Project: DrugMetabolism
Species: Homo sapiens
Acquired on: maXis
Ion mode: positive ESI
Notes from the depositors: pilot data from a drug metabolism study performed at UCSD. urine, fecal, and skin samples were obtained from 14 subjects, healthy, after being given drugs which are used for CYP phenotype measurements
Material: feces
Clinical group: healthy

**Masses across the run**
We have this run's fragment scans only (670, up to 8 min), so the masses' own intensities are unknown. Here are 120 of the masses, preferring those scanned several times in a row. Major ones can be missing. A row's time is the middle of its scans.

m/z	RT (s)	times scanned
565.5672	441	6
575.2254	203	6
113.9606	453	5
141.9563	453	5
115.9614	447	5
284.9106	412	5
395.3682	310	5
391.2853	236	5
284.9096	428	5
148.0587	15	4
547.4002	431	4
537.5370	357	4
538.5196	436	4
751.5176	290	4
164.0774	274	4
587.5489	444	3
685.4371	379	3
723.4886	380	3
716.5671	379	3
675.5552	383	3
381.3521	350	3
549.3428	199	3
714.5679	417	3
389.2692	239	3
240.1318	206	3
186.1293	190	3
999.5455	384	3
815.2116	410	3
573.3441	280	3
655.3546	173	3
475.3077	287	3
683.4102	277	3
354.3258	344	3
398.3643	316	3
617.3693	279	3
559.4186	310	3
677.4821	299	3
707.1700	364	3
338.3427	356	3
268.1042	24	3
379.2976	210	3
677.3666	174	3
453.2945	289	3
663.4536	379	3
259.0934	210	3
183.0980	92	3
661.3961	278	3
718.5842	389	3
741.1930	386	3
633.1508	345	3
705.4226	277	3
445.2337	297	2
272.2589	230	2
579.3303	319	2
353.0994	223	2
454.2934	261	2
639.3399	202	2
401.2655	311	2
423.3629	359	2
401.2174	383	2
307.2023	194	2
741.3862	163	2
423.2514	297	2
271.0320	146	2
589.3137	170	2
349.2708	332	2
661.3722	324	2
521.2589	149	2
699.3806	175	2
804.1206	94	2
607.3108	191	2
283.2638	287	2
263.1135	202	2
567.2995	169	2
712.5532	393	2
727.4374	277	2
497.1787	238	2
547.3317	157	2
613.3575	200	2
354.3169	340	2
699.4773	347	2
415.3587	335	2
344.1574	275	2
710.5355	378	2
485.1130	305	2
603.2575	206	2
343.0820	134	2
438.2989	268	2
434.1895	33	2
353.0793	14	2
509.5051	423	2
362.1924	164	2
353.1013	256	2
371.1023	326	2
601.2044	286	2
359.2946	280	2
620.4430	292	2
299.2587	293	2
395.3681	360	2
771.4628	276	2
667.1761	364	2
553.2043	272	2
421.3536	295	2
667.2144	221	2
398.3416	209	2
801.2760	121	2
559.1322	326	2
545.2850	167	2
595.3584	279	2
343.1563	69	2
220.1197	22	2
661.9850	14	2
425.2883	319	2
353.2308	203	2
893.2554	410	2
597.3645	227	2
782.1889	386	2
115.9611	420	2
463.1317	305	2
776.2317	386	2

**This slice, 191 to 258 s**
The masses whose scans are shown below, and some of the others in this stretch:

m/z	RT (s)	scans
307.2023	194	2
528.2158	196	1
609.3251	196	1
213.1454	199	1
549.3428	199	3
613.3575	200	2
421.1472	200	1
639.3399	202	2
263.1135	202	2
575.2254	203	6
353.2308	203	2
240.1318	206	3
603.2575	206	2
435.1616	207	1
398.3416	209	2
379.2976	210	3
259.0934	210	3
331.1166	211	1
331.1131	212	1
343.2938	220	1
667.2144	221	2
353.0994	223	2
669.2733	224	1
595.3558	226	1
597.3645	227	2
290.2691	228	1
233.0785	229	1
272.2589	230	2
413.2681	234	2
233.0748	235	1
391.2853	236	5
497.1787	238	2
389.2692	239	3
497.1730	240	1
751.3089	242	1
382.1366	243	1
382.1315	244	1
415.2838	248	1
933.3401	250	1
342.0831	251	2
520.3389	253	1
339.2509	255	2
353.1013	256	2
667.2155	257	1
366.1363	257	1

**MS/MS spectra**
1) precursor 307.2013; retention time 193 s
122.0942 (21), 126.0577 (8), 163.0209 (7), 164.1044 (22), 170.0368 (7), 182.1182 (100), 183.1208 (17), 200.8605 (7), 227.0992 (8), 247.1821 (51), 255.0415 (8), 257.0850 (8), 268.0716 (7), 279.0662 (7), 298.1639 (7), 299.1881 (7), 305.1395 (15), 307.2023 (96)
C17H27N2O3+; most likely C17H26N2O3 as [M+H]+. No structure assigned. This scan alone may not settle the call. Confidence 0.74.

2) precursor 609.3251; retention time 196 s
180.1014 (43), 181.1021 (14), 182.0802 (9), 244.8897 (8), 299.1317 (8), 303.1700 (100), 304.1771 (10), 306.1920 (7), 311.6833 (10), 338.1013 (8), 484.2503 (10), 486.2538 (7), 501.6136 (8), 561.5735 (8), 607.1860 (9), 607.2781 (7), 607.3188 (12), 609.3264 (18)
C33H45N4O7+; most likely C33H44N4O7 as [M+H]+. No structure assigned. This scan alone may not settle the call. Confidence 0.79.
Candidates for C33H44N4O7 [M+H]+, with the chance of each:
- 22% CCC1=C(C)C(Cc2[nH]c(Cc3[nH]c(CC4NC(=O)C(C)=C4CCO)c(C)c3CCC(=O)O)c(CCC(=O)O)c2C)NC1=O
- 3% CC=C1C(=O)NC(Cc2[nH]c(Cc3[nH]c(=CC4NC(=O)C(C)C4CC)c(=CO)c3CCC(=O)O)c(CCC(=O)O)c2C)C1C
- 3% CCC1C(=O)NC(Cc2[nH]c(Cc3[nH]c(C=C4NC(=O)C(C)C4CC)c(C)c3CCC(=O)O)c(CCC(=O)O)c2C)C1=CO
- 72% not listed

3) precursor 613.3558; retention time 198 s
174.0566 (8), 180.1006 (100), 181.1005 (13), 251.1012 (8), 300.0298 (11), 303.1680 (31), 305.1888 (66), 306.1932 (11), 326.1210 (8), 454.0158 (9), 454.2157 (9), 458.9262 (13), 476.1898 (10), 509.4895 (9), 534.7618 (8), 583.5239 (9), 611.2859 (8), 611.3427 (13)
Ion formula probably C33H49N4O7+. This scan alone may not settle the call. Confidence 0.67.

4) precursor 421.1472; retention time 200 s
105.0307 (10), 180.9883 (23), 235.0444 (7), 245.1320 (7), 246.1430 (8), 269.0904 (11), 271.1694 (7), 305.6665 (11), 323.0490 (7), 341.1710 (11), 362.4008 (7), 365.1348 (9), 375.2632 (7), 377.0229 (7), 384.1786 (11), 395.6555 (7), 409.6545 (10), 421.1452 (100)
Ion formula C19H26NaO9+; adduct and structure open. This ion alone may not settle the call.

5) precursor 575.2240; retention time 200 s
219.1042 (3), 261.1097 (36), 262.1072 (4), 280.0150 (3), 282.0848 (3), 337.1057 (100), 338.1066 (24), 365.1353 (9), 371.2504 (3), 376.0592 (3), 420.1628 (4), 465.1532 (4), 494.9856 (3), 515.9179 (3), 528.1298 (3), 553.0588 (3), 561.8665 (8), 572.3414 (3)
Ion formula probably C31H36NaO9+. Confidence 0.60.

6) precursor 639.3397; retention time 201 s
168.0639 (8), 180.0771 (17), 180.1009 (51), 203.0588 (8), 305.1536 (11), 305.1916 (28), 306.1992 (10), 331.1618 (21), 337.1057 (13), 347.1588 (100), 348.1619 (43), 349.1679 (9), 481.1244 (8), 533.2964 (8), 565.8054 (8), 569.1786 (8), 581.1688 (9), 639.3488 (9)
C34H47N4O8+; most likely C34H46N4O8 as [M+H]+. No structure assigned. This scan alone may not settle the call. Confidence 0.71.

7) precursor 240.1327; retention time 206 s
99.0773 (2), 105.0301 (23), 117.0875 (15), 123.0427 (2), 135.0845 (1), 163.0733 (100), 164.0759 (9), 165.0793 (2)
Tentative formulas, best first: C11H18N3O3+ 0.16.

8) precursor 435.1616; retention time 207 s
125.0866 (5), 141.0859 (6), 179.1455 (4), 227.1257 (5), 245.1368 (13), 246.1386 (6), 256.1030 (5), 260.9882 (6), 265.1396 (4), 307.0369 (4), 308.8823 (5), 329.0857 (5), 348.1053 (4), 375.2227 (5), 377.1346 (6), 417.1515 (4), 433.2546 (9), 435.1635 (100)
Losses from the precursor: H2O to 417.1515. Ion formula probably C20H28NaO9+. This scan alone may not settle the call.

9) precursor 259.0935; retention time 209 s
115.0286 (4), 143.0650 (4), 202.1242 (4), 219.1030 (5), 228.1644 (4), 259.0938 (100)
Ion formula probably C13H16NaO4+. This scan alone may not settle the call.

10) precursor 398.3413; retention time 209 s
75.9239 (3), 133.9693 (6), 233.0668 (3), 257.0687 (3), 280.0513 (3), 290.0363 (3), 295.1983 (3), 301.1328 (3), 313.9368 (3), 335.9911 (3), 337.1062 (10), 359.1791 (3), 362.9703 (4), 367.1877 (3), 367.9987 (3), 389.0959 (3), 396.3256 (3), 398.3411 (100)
No annotation.

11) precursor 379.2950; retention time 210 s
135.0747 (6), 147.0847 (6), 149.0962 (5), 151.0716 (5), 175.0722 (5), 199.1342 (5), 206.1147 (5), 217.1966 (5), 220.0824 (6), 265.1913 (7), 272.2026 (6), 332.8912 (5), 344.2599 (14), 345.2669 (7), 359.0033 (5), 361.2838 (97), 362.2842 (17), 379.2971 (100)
Losses from the precursor: H2O to 361.2838. C22H39N2O3+; most likely C22H38N2O3 as [M+H]+. No structure assigned. This scan alone may not settle the call. Confidence 0.75.

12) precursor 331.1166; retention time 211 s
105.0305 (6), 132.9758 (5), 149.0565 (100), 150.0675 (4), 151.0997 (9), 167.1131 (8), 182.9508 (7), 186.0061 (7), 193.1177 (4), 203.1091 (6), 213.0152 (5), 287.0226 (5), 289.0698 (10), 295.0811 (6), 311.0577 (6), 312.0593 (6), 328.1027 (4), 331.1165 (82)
Losses from the precursor: C3H6 to 289.0698. Ion formula C18H19O6+; adduct and structure open. This scan alone may not settle the call.

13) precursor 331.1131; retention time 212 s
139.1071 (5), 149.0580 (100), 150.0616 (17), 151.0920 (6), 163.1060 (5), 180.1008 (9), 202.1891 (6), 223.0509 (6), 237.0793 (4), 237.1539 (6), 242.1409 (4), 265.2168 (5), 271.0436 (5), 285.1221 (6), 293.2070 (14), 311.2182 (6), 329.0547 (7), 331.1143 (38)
Ion formula probably C16H20NaO6+. This scan alone may not settle the call. Confidence 0.68.

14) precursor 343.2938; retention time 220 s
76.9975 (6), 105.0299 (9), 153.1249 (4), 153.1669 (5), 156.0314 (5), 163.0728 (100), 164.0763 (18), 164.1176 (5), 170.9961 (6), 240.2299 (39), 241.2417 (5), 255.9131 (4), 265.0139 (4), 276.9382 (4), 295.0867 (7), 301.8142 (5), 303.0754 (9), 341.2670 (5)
Ion formula C19H39N2O3+; adduct and structure open. This scan alone may not settle the call. Much of the strong signal is not assigned to this ion.

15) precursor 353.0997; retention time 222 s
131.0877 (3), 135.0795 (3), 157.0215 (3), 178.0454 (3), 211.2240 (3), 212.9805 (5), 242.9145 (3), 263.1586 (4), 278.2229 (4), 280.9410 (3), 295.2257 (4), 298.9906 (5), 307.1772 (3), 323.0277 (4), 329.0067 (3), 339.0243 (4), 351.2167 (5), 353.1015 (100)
Ion formula C18H18NaO6+; adduct and structure open. This ion alone may not settle the call.

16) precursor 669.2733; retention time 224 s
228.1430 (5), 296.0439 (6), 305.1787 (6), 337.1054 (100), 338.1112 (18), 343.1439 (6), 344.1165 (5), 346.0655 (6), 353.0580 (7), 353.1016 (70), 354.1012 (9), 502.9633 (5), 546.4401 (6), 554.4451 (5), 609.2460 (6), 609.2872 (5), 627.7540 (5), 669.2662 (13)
No confident match or formula.

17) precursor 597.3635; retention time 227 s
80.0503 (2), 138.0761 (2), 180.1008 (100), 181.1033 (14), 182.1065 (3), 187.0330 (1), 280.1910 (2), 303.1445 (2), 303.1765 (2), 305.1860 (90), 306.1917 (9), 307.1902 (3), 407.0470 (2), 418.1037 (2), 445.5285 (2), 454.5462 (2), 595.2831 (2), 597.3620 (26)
[M+H]+ of C33H48N4O6, probably Stercobilinogen, CCC1C(=O)NC(Cc2[nH]c(Cc3[nH]c(CC4NC(=O)C(C)C4CC)c(C)c3CCC(=O)O)c(CCC(=O)O)c2C)C1C. Confidence 0.71.
Candidates for C33H48N4O6 [M+H]+, with the chance of each:
- 71% Stercobilinogen, CCC1C(=O)NC(Cc2[nH]c(Cc3[nH]c(CC4NC(=O)C(C)C4CC)c(C)c3CCC(=O)O)c(CCC(=O)O)c2C)C1C
- 29% not listed

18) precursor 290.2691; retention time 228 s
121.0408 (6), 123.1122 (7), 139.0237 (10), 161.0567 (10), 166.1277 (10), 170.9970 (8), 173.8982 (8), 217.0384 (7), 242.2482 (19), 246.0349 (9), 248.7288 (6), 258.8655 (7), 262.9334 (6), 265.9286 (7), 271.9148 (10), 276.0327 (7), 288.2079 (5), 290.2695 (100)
Ion formula probably C16H36NO3+. This scan alone may not settle the call.

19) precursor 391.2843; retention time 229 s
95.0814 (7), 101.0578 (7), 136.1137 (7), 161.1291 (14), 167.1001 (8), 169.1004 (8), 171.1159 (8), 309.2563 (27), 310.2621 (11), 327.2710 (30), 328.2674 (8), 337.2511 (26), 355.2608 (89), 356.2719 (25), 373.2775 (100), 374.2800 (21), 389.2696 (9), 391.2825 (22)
Losses from the precursor: 2 H2O to 355.2608, 3 H2O to 337.2511. C24H39O4+; most likely C24H38O4 as [M+H]+. No structure assigned. Confidence 0.76.

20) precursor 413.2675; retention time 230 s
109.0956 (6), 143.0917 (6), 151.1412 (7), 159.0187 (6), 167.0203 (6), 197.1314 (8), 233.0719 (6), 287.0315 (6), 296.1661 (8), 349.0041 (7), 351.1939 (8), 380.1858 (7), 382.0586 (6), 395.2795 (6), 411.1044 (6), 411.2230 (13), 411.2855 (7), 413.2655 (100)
Comes out with scan 19, and the two masses fit one molecule, C24H38O4, as [M+H]+ there and [M+Na]+ here. That would make the ion C24H38NaO4+.

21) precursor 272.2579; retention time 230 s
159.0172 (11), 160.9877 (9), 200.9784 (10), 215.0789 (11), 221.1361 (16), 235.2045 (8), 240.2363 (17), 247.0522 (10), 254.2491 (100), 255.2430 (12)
Tentative formulas, best first: C16H34NO2+ 0.50. Top candidate: [M+H]+ of C16H33NO2.

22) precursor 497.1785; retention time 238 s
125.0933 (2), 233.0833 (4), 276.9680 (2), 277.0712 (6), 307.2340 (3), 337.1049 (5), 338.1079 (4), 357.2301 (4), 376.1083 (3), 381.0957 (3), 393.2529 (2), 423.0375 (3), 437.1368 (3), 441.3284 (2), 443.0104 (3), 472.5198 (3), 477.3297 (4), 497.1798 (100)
Ion formula C25H30NaO9+; adduct and structure open. This scan alone may not settle the call.

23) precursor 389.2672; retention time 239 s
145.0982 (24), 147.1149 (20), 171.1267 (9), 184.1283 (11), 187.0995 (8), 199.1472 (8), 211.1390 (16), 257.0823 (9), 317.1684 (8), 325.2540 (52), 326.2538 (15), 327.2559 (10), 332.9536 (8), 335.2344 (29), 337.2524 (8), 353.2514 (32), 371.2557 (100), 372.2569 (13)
Losses from the precursor: H2O to 371.2557, 3 H2O to 335.2344. C24H37O4+; most likely C24H36O4 as [M+H]+. No structure assigned. Confidence 0.72.
Candidates for C24H36O4 [M+H]+, with the chance of each:
- 25% 3,12-Diketocholanic acid, CC(CCC(=O)O)C1CCC2C3CCC4CC(=O)CCC4(C)C3CC(=O)C12C
- 4% 3alpha-Hydroxy-15-oxo-5beta-chol-8-en-24-oic Acid, CC(CCC(=O)O)C1CC(=O)C2C3=C(CCC21C)C1(C)CCC(O)CC1CC3
- 4% 9(11),(5beta)-Cholenic acid-3alpha-ol-12-one, CC(CCC(=O)O)C1CCC2C3CCC4CC(O)CCC4(C)C3=CC(=O)C12C
- 67% not listed

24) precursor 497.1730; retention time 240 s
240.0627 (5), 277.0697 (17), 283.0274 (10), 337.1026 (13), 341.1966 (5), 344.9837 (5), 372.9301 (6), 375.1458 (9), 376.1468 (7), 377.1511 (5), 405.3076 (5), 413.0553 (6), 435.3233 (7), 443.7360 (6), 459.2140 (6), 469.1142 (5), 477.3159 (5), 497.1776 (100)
Ion formula probably C25H30NaO9+. This scan alone may not settle the call.

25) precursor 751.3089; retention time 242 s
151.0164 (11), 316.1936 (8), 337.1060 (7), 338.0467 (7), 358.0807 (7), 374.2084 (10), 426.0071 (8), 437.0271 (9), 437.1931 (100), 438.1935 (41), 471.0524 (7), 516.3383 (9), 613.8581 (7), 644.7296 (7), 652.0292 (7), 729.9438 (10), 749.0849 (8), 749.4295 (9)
Tentative formulas, best first: C40H51N2O8S2+ 0.13.

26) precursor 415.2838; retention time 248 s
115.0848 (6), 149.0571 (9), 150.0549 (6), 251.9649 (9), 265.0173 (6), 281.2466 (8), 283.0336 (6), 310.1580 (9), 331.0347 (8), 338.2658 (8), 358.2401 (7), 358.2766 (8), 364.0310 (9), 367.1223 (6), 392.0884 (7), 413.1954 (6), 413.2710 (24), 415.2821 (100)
Ion formula C24H40NaO4+; adduct and structure open. This scan alone may not settle the call.

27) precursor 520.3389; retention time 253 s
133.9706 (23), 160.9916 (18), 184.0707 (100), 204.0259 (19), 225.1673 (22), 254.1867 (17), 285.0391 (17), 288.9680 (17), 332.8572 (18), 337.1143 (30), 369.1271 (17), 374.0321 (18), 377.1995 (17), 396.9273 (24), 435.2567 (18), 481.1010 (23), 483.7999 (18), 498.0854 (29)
Ion formula probably C26H51NO7P+. Much of the strong signal is not assigned to this ion.

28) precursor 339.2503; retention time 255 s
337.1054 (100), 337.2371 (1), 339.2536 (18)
Ion formula probably C18H36NaO4+. Much of the strong signal is not assigned to this ion.

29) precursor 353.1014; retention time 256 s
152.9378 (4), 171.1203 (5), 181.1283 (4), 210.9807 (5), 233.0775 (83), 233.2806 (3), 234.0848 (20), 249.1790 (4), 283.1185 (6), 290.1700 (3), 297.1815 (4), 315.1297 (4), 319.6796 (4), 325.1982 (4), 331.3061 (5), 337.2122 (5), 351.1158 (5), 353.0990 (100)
C18H18NaO6+; most likely C18H18O6 as [M+Na]+. No structure assigned. This scan alone may not settle the call. Confidence 0.91.
Candidates for C18H18O6 [M+Na]+, with the chance of each:
- 14% 4-(2-hydroxybenzoyl)oxybutyl 2-hydroxybenzoate, O=C(OCCCCOC(=O)c1ccccc1O)c1ccccc1O (in silico)
- 5% 3-(2-hydroxybenzoyl)oxybutyl 2-hydroxybenzoate, CC(CCOC(=O)c1ccccc1O)OC(=O)c1ccccc1O
- 81% not listed

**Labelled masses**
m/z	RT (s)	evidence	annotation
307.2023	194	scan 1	probably C17H26N2O3 [M+H]+
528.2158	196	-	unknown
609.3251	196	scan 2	probably C33H44N4O7 [M+H]+
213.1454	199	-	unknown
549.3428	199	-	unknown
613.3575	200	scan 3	tentatively C33H49N4O7+
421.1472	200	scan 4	probably C19H26NaO9+
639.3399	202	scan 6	probably C34H46N4O8 [M+H]+
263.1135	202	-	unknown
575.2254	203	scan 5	tentatively C31H36NaO9+
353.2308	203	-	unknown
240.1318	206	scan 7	unknown
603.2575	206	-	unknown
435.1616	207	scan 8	tentatively C20H28NaO9+
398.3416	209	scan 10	unknown
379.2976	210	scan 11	probably C22H38N2O3 [M+H]+
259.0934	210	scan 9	tentatively C13H16NaO4+
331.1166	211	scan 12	probably C18H19O6+
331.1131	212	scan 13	tentatively C16H20NaO6+
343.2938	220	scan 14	probably C19H39N2O3+ (the spectrum may be mixed)
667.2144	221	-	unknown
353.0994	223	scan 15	probably C18H18NaO6+
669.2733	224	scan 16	unknown
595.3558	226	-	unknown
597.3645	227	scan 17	likely Stercobilinogen, C33H48N4O6 [M+H]+
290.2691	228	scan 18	tentatively C16H36NO3+
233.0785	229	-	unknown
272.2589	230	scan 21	unknown
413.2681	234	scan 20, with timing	probably [M+Na]+ of the molecule that gives 391.2853 (C24H38O4)
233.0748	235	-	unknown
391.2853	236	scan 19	probably C24H38O4 [M+H]+
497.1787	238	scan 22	probably C25H30NaO9+
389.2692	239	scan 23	probably C24H36O4 [M+H]+
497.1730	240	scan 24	tentatively C25H30NaO9+
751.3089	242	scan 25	unknown
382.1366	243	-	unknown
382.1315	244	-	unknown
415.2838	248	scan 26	probably C24H40NaO4+
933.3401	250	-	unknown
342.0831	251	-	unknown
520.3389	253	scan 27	tentatively C26H51NO7P+ (the spectrum may be mixed)
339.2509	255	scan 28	tentatively C18H36NaO4+ (the spectrum may be mixed)
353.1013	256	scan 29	probably C18H18O6 [M+Na]+
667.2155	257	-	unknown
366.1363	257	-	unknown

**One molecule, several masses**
- At 236 s, 2 masses probably come from one molecule, C24H38O4: 391.2853 [M+H]+ and 413.2681 [M+Na]+.